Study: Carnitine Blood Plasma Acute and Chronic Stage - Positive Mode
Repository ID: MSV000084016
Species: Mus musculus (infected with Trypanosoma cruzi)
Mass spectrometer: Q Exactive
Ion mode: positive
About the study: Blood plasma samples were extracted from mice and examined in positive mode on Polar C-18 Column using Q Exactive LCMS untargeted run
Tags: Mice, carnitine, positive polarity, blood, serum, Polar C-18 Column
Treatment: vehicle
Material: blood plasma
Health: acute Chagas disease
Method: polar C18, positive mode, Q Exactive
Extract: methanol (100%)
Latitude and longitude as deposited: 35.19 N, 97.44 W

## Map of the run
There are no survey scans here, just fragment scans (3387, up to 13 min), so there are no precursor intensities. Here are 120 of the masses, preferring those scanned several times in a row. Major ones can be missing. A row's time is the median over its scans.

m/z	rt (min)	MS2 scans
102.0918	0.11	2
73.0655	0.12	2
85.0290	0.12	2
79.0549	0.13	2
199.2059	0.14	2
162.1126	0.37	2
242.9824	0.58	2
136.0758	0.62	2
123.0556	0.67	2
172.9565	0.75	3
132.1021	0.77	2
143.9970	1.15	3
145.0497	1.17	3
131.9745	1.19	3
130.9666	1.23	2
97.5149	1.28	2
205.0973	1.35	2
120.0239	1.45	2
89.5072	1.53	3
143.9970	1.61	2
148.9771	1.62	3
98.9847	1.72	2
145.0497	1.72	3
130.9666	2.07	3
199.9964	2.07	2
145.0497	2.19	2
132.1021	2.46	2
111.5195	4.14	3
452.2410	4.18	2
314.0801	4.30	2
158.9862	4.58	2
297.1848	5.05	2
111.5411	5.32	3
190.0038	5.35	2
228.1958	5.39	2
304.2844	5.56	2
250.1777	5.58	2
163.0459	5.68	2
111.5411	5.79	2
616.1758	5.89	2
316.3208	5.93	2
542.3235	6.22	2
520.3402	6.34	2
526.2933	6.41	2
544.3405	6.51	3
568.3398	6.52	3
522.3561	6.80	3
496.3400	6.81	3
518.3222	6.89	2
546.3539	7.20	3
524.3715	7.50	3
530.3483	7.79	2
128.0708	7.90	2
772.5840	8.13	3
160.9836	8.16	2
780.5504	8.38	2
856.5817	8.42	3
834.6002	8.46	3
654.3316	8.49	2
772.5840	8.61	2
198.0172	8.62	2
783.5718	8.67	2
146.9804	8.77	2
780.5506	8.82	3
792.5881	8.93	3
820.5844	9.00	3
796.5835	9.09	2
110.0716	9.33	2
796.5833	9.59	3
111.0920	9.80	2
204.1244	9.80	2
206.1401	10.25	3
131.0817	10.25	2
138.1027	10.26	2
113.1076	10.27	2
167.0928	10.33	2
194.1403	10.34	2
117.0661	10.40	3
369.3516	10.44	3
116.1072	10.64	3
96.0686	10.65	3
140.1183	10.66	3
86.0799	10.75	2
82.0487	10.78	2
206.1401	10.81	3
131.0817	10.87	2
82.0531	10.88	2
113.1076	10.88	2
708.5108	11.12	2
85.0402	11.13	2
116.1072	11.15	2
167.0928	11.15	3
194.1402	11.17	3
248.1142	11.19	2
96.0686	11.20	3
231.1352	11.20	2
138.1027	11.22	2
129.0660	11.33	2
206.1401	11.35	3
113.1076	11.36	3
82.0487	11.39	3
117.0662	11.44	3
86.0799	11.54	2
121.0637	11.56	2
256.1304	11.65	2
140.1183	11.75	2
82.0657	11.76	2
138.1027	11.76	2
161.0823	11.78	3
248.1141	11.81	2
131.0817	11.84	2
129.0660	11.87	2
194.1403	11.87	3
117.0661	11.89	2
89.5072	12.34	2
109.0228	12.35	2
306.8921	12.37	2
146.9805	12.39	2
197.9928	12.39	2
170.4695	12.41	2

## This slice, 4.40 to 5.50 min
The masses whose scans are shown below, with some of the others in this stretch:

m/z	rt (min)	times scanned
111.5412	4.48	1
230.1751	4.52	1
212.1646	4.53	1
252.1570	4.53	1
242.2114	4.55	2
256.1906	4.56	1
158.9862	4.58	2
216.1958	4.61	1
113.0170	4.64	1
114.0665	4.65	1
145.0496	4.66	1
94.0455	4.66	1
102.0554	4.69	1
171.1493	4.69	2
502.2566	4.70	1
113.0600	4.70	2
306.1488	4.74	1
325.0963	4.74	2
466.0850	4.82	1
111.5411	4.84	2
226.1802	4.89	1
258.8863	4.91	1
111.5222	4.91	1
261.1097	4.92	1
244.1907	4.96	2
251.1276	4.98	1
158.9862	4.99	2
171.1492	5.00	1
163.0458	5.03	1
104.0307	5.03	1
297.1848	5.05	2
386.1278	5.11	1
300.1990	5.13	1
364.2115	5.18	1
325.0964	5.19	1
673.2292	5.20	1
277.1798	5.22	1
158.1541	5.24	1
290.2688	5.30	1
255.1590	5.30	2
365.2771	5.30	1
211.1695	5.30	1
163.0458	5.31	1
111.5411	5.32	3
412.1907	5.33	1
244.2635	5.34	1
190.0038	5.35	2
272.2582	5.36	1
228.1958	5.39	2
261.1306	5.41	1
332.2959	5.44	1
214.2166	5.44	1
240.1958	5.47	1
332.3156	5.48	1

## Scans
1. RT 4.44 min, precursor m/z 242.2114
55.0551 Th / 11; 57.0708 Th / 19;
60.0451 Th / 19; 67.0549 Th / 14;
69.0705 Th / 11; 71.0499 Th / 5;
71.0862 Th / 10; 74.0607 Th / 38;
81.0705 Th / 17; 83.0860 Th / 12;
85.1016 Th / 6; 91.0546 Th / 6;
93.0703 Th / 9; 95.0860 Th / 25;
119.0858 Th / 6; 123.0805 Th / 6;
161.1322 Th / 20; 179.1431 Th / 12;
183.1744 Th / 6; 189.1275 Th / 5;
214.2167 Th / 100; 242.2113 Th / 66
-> Best ion formula, uncertain: C14H28NO2+. Confidence 0.88.
Annotated peaks: 242.2113 C14H28NO2+ precursor; 214.2167 C13H28NO+; 183.1744 C12H23O+; 179.1431 C12H19O+; 161.1322 C12H17+; 123.0805 C8H11O+; 119.0858 C9H11+; 95.0860 C7H11+; 93.0703 C7H9+; 91.0546 C7H7+; 85.1016 C6H13+; 83.0860 C6H11+; 81.0705 C6H9+; 74.0607 C3H8NO+; 71.0862 C5H11+; 71.0499 C4H7O+; 69.0705 C5H9+; 67.0549 C5H7+; 60.0451 C2H6NO+; 57.0708 C4H9+; 55.0551 C4H7+

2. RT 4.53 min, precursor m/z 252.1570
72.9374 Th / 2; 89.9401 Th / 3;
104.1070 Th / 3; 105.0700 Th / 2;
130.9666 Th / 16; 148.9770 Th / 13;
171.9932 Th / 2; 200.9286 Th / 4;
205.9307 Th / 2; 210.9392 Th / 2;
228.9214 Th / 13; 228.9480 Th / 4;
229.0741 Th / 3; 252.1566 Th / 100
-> Composition C12H23NNaO3+; not identified further. This ion alone may not settle the call.

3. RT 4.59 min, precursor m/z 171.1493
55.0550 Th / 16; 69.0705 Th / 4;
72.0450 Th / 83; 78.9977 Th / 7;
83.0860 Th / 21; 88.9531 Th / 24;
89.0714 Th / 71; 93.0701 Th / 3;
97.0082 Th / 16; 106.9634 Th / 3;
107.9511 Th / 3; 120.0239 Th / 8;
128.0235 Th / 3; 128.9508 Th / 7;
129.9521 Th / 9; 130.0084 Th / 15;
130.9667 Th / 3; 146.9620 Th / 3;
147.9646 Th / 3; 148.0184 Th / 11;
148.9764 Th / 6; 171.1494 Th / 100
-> C9H19N2O+; most likely C9H18N2O as [M+H]+. No structure assigned. Confidence 0.92.
Possible structures for C9H18N2O [M+H]+ (probability): 3-Cyclohexyl-1,1-dimethylurea, CN(C)C(=O)NC1CCCCC1, p=0.28; none of these, p=0.72
Annotated peaks: 171.1494 C9H19N2O+ precursor; 89.0714 C3H9N2O+; 83.0860 C6H11+; 72.0450 C3H6NO+; 69.0705 C5H9+; 55.0550 C4H7+

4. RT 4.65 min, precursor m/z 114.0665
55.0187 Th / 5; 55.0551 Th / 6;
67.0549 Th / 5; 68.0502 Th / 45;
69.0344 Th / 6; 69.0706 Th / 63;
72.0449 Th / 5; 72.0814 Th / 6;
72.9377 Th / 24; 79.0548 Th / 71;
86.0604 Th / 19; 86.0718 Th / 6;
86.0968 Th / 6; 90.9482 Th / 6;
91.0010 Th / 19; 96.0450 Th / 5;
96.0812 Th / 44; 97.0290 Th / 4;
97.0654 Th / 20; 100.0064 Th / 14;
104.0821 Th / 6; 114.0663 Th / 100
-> Composition C4H8N3O+; not identified further.

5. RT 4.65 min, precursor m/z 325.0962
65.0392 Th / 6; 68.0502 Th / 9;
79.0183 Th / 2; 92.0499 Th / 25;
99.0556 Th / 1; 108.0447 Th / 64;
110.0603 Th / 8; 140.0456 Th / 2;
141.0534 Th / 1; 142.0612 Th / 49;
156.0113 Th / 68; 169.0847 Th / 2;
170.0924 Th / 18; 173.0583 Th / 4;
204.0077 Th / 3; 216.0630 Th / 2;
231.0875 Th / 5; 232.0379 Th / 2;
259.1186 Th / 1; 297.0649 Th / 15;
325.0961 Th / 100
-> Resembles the [M+H]+ spectrum of sulfacytine (CCn1ccc(NS(=O)(=O)c2ccc(N)cc2)nc1=O, m/z 295.0859); the precursor differs by +CH2O. So [M+H]+ of C13H16N4O4S. The scaffold is a hypothesis.
Annotated peaks: 325.0961 C13H17N4O4S+ precursor; 170.0924 C7H12N3O2+; 156.0113 C6H6NO2S+; 142.0612 C5H8N3O2+; 110.0603 C6H8NO+; 108.0447 C6H6NO+; 92.0499 C6H6N+; 68.0502 C4H6N+; 65.0392 C5H5+

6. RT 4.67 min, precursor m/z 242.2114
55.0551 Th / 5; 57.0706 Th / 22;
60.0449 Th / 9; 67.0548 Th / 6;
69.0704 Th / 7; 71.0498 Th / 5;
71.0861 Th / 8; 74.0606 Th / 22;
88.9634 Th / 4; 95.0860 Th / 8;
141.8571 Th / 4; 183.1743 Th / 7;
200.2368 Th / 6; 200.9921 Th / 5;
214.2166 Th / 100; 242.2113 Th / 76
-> Composition C14H28NO2+; not identified further. Confidence 0.97.
Annotated peaks: 242.2113 C14H28NO2+ precursor; 214.2166 C13H28NO+; 183.1743 C12H23O+; 95.0860 C7H11+; 74.0606 C3H8NO+; 71.0861 C5H11+; 71.0498 C4H7O+; 69.0704 C5H9+; 67.0548 C5H7+; 60.0449 C2H6NO+; 57.0706 C4H9+; 55.0551 C4H7+

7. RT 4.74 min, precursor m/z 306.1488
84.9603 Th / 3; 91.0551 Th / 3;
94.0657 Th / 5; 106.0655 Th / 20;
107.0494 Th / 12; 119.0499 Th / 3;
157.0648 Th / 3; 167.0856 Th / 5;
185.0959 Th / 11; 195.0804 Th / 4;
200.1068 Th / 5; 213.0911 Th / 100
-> C20H20NO2+; most likely C20H19NO2 as [M+H]+. No structure assigned. Confidence 0.88.
Annotated peaks: 213.0911 C14H13O2+; 200.1068 C13H14NO+; 195.0804 C14H11O+; 185.0959 C13H13O+; 167.0856 C13H11+; 107.0494 C7H7O+; 106.0655 C7H8N+; 94.0657 C6H8N+

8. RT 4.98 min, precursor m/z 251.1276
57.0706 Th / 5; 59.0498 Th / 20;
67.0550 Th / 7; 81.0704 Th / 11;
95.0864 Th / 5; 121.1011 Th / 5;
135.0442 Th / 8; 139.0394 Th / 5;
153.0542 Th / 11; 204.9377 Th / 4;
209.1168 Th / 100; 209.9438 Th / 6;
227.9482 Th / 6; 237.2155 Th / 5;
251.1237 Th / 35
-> Composition C14H19O4+; not identified further. Confidence 1.00.
Possible structures (probability): CCCCCc1oc(CCC(=O)O)c(C(=O)O)c1C as [M+H-H2O]+, p=0.12; (7-methoxy-2,2-dimethyl-3,4-dihydrochromen-6-yl) acetate, COc1cc2c(cc1OC(C)=O)CCC(C)(C)O2 as [M+H]+, p=0.10; none of these, p=0.78
Annotated peaks: 209.1168 C12H17O3+; 153.0542 C8H9O3+; 139.0394 C7H7O3+; 135.0442 C8H7O2+; 121.1011 C9H13+; 95.0864 C7H11+; 81.0704 C6H9+; 67.0550 C5H7+; 59.0498 C3H7O+; 57.0706 C4H9+

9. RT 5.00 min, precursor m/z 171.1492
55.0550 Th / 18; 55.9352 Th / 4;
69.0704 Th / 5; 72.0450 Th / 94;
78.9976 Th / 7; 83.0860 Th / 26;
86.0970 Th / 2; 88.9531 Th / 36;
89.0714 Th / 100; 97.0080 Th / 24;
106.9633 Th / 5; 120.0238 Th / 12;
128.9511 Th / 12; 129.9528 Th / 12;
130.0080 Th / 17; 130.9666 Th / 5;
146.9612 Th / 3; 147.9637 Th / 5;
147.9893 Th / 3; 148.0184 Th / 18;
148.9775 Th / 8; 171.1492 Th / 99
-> C9H19N2O+; most likely C9H18N2O as [M+H]+. No structure assigned. Confidence 0.92.
Possible structures for C9H18N2O [M+H]+ (probability): 3-Cyclohexyl-1,1-dimethylurea, CN(C)C(=O)NC1CCCCC1, p=0.28; none of these, p=0.72
Annotated peaks: 171.1492 C9H19N2O+ precursor; 89.0714 C3H9N2O+; 83.0860 C6H11+; 72.0450 C3H6NO+; 69.0704 C5H9+; 55.0550 C4H7+

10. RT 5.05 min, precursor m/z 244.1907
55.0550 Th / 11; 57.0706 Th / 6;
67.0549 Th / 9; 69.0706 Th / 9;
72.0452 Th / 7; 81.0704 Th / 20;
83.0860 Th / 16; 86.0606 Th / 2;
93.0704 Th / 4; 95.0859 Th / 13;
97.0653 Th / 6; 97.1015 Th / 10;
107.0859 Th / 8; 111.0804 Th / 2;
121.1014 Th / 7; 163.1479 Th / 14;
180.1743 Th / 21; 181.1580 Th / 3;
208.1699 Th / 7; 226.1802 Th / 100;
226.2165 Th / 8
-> C13H26NO3+; most likely C13H25NO3 as [M+H]+. No structure assigned. Confidence 0.97. Class: Fatty Acyls.
Possible structures for C13H25NO3 [M+H]+ (probability): 13-amino-13-oxotridecanoic acid, NC(=O)CCCCCCCCCCCC(=O)O (in silico), p=0.21; none of these, p=0.79
Annotated peaks: 226.1802 C13H24NO2+; 208.1699 C13H22NO+; 180.1743 C12H22N+; 163.1479 C12H19+; 121.1014 C9H13+; 107.0859 C8H11+; 97.1015 C7H13+; 97.0653 C6H9O+; 95.0859 C7H11+; 83.0860 C6H11+; 81.0704 C6H9+; 72.0452 C3H6NO+; 69.0706 C5H9+; 67.0549 C5H7+; 57.0706 C4H9+; 55.0550 C4H7+

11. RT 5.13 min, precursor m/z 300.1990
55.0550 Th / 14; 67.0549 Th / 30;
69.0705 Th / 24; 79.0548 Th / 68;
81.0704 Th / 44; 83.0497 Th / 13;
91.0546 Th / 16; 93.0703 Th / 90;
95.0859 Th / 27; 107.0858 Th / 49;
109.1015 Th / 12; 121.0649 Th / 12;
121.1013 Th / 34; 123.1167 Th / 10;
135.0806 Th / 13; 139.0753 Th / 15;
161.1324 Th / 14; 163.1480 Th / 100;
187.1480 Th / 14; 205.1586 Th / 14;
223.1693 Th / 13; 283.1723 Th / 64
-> Composition C16H30NO2S+; not identified further. Confidence 0.93.
Annotated peaks: 283.1723 C16H27O2S+; 223.1693 C14H23O2+; 205.1586 C14H21O+; 187.1480 C14H19+; 163.1480 C12H19+; 161.1324 C12H17+; 139.0753 C8H11O2+; 135.0806 C9H11O+; 123.1167 C9H15+; 121.1013 C9H13+; 121.0649 C8H9O+; 109.1015 C8H13+; 107.0858 C8H11+; 95.0859 C7H11+; 93.0703 C7H9+; 91.0546 C7H7+; 83.0497 C5H7O+; 81.0704 C6H9+; 79.0548 C6H7+; 69.0705 C5H9+; 67.0549 C5H7+; 55.0550 C4H7+

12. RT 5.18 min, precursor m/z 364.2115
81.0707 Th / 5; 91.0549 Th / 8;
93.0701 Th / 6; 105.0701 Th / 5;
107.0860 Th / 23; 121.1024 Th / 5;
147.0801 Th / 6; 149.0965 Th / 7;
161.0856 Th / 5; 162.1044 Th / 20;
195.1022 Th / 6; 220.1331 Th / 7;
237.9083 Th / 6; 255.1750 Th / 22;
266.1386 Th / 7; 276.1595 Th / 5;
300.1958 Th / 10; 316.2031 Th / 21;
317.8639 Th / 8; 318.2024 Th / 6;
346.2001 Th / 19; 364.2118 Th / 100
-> Composition C20H30NO5+; not identified further. Confidence 0.98.
Annotated peaks: 364.2118 C20H30NO5+ precursor; 300.1958 C19H26NO2+; 276.1595 C16H22NO3+; 266.1386 C14H20NO4+; 255.1750 C18H23O+; 220.1331 C13H18NO2+; 195.1022 C11H15O3+; 162.1044 C11H14O+•; 149.0965 C10H13O+; 147.0801 C10H11O+; 121.1024 C9H13+; 107.0860 C8H11+; 105.0701 C8H9+; 93.0701 C7H9+; 91.0549 C7H7+; 81.0707 C6H9+

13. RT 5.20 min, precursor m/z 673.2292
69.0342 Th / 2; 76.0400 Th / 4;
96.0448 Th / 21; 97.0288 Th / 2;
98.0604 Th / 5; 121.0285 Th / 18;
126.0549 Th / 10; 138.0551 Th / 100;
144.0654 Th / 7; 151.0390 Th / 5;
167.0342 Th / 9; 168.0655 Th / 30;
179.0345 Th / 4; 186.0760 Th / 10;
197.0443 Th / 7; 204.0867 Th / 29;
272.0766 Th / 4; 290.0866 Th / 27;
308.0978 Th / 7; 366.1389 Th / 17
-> Level 3: related to the [M+H-H2O]+ ion of 6'-SLN, CC(=O)NC1C(O)OC(CO)C(OC2OC(COC3(C(=O)O)CC(O)C(NC(C)=O)C(C(O)C(O)CO)O3)C(O)C(O)C2O)C1O, with +O (+15.9949 Da). That gives C25H41N2O19+. Most simply an extra oxygen (hydroxylated or oxidized form), position undetermined.
Annotated peaks: 366.1389 C14H24NO10+; 308.0978 C11H18NO9+; 290.0866 C11H16NO8+; 272.0766 C11H14NO7+; 204.0867 C8H14NO5+; 197.0443 C9H9O5+; 186.0760 C8H12NO4+; 179.0345 C9H7O4+; 168.0655 C8H10NO3+; 167.0342 C8H7O4+; 151.0390 C8H7O3+; 144.0654 C6H10NO3+; 138.0551 C7H8NO2+; 126.0549 C6H8NO2+; 121.0285 C7H5O2+; 98.0604 C5H8NO+; 96.0448 C5H6NO+

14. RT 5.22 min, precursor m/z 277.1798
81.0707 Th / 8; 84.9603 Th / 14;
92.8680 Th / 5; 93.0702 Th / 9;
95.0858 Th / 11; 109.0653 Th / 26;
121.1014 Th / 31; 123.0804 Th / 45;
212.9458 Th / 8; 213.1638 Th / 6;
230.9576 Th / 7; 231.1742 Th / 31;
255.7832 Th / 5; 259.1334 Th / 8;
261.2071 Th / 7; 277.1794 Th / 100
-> Composition C17H25O3+; not identified further. Confidence 0.99.
Annotated peaks: 277.1794 C17H25O3+ precursor; 231.1742 C16H23O+; 213.1638 C16H21+; 123.0804 C8H11O+; 121.1014 C9H13+; 109.0653 C7H9O+; 95.0858 C7H11+; 93.0702 C7H9+; 81.0707 C6H9+

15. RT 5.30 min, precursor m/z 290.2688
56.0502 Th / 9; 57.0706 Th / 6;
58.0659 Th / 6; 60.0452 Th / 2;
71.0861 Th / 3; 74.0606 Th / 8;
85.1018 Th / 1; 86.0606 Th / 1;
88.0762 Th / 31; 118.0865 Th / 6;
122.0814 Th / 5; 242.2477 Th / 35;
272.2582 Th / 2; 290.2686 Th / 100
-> Composition C16H36NO3+; not identified further. Confidence 0.99. Class: Organonitrogen compounds.
Annotated peaks: 290.2686 C16H36NO3+ precursor; 272.2582 C16H34NO2+; 242.2477 C15H32NO+; 122.0814 C4H12NO3+; 118.0865 C5H12NO2+; 88.0762 C4H10NO+; 74.0606 C3H8NO+; 71.0861 C5H11+; 60.0452 C2H6NO+; 58.0659 C3H8N+; 57.0706 C4H9+; 56.0502 C3H6N+

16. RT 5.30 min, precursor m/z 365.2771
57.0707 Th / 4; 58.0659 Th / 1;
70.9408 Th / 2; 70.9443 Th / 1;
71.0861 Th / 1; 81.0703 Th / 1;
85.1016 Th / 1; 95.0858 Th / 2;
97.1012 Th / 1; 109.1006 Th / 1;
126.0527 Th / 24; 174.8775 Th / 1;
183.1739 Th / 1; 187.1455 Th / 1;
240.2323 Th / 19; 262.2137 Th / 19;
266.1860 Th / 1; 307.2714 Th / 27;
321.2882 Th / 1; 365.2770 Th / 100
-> Lauramidopropyl betaine, CCCCCCCCCCCC(=O)NCCC[N+](C)(C)CC(=O)[O-] or a close isomer (C19H38N2O3, [M+Na]+). Confidence 0.93. Class: Carboxylic acids and derivatives.
Annotated peaks: 365.2770 C19H38N2NaO3+ precursor; 307.2714 C17H36N2NaO+; 262.2137 C15H29NNaO+; 240.2323 C15H30NO+; 126.0527 C4H9NNaO2+; 95.0858 C7H11+; 71.0861 C5H11+; 58.0659 C3H8N+; 57.0707 C4H9+

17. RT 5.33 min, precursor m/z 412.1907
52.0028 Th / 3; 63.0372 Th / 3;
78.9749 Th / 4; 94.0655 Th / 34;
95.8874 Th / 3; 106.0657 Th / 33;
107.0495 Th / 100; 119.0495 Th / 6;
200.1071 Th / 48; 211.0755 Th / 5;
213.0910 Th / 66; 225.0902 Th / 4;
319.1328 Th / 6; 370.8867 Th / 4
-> Candidate ion formulas, none certain: C27H26NO3+, score 0.78. If right, neutral C27H25NO3, [M+H]+. If C27H26NO3+: peaks explained: 319.1328 C21H19O3+, 213.0910 C14H13O2+, 211.0755 C14H11O2+, 200.1071 C13H14NO+, 119.0495 C8H7O+, 107.0495 C7H7O+, 106.0657 C7H8N+, 94.0655 C6H8N+.

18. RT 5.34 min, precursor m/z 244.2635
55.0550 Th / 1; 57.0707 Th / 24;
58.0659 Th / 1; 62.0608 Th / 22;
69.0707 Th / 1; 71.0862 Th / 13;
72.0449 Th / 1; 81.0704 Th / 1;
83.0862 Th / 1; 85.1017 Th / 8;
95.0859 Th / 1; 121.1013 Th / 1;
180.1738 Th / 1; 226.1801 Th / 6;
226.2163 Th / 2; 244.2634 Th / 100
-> Composition C15H34NO+; not identified further. Confidence 1.00.
Annotated peaks: 244.2634 C15H34NO+ precursor; 85.1017 C6H13+; 83.0862 C6H11+; 81.0704 C6H9+; 71.0862 C5H11+; 69.0707 C5H9+; 62.0608 C2H8NO+; 57.0707 C4H9+; 55.0550 C4H7+

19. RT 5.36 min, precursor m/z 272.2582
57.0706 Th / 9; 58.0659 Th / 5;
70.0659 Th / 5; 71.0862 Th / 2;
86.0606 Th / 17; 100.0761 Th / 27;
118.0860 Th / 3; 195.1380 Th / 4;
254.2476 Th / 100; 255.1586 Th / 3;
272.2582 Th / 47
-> C16H34NO2+; most likely C16H33NO2 as [M+H]+. No structure assigned. Confidence 0.80.
Possible structures for C16H33NO2 [M+H]+ (probability): CCCCCCCCCCCCN1CCOC(O)C1 (in silico), p=0.11; none of these, p=0.89
Annotated peaks: 272.2582 C16H34NO2+ precursor; 254.2476 C16H32NO+; 100.0761 C5H10NO+; 86.0606 C4H8NO+; 70.0659 C4H8N+; 58.0659 C3H8N+; 57.0706 C4H9+

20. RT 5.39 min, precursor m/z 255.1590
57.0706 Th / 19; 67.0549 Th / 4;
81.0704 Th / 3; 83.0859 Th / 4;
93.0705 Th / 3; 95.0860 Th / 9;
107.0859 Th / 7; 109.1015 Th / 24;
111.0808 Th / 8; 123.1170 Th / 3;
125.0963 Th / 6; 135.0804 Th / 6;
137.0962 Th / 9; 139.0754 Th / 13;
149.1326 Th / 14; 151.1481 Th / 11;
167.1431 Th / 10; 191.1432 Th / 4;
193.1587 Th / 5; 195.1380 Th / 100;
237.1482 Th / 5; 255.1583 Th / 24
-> Composition C14H23O4+; not identified further. Confidence 0.99.
Annotated peaks: 255.1583 C14H23O4+ precursor; 237.1482 C14H21O3+; 195.1380 C12H19O2+; 193.1587 C13H21O+; 167.1431 C11H19O+; 151.1481 C11H19+; 149.1326 C11H17+; 139.0754 C8H11O2+; 137.0962 C9H13O+; 135.0804 C9H11O+; 125.0963 C8H13O+; 111.0808 C7H11O+; 109.1015 C8H13+; 107.0859 C8H11+; 95.0860 C7H11+; 57.0706 C4H9+

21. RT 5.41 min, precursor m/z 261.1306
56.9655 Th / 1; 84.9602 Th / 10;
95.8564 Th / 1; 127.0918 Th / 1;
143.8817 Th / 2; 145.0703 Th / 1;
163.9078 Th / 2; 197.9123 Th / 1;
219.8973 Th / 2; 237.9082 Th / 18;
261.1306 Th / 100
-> Composition C10H22NaO6+; not identified further. This ion alone may not settle the call.

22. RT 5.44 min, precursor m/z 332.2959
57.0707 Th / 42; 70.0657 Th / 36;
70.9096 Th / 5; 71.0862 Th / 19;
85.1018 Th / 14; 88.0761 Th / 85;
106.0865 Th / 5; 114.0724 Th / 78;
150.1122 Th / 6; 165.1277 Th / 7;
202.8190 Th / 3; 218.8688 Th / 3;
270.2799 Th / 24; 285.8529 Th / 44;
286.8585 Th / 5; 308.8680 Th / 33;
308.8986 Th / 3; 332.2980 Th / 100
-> By mass alone: 106.0865 C4H12NO2+, 88.0761 C4H10NO+, 85.1018 C6H13+, 71.0862 C5H11+, 70.0657 C4H8N+, 57.0707 C4H9+.

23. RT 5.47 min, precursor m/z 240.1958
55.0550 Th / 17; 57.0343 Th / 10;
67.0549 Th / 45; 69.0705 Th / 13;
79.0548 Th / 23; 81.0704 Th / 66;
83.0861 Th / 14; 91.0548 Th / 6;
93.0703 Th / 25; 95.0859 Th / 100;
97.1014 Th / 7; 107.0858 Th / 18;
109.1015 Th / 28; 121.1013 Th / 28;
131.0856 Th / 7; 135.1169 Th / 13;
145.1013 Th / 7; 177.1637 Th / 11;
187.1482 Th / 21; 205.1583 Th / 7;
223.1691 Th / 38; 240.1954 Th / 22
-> Composition C14H26NO2+; not identified further. Confidence 0.99.
Annotated peaks: 240.1954 C14H26NO2+ precursor; 223.1691 C14H23O2+; 205.1583 C14H21O+; 187.1482 C14H19+; 177.1637 C13H21+; 145.1013 C11H13+; 135.1169 C10H15+; 131.0856 C10H11+; 121.1013 C9H13+; 109.1015 C8H13+; 107.0858 C8H11+; 97.1014 C7H13+; 95.0859 C7H11+; 93.0703 C7H9+; 91.0548 C7H7+; 83.0861 C6H11+; 81.0704 C6H9+; 79.0548 C6H7+; 69.0705 C5H9+; 67.0549 C5H7+; 57.0343 C3H5O+; 55.0550 C4H7+

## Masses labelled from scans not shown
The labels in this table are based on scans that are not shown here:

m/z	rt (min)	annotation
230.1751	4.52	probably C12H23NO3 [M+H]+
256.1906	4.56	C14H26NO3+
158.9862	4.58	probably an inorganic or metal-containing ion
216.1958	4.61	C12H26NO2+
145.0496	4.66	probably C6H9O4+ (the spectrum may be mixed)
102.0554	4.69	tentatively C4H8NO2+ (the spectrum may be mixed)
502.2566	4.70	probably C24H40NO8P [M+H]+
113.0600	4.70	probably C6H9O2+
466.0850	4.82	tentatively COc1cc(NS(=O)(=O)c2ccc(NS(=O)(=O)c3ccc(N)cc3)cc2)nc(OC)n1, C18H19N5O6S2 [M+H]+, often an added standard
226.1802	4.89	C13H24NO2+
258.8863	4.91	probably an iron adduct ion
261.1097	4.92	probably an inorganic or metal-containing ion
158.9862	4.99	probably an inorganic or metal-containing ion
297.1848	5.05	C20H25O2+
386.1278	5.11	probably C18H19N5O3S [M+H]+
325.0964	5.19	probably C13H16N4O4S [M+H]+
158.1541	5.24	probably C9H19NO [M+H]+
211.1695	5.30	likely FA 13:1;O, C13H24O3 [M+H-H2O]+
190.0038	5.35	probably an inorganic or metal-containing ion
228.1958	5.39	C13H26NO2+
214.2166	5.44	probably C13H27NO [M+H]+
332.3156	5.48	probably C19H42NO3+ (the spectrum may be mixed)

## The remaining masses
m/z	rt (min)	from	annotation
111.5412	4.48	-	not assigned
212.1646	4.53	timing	probably [M+H-H2O]+ of the molecule that gives 230.1751 (C12H23NO3)
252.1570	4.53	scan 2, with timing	probably [M+Na]+ of the molecule that gives 230.1751 (C12H23NO3)
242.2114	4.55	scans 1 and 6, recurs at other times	tentatively C14H28NO2+ (perhaps background, or a peak's tail)
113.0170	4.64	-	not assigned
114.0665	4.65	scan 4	probably C4H8N3O+
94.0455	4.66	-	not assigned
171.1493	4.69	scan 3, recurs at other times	probably C9H18N2O [M+H]+ (perhaps background, or a peak's tail)
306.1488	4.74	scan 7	probably C20H19NO2 [M+H]+
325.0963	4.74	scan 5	probably C13H16N4O4S [M+H]+
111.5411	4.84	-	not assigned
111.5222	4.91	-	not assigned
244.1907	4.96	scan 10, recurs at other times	probably C13H25NO3 [M+H]+ (perhaps background, or a peak's tail)
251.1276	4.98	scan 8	C14H19O4+
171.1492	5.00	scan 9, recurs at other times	probably C9H18N2O [M+H]+ (perhaps background, or a peak's tail)
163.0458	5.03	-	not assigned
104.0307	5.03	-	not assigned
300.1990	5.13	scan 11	C16H30NO2S+
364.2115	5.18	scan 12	C20H30NO5+
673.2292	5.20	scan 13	C25H41N2O19+
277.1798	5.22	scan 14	C17H25O3+
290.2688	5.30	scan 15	C16H36NO3+
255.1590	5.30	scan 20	C14H23O4+
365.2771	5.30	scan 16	Lauramidopropyl betaine or an isomer, C19H38N2O3 [M+Na]+, usually a lab contaminant
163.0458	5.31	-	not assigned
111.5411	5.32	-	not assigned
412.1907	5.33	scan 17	not assigned
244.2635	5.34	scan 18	C15H34NO+
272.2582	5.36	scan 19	probably C16H33NO2 [M+H]+
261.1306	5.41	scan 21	probably C10H22NaO6+
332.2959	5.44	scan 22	not assigned
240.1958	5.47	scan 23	C14H26NO2+

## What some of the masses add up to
- At 4.52 min, 3 masses probably come from one molecule, C12H23NO3: 230.1751 [M+H]+, 252.1570 [M+Na]+ and 212.1646 [M+H-H2O]+.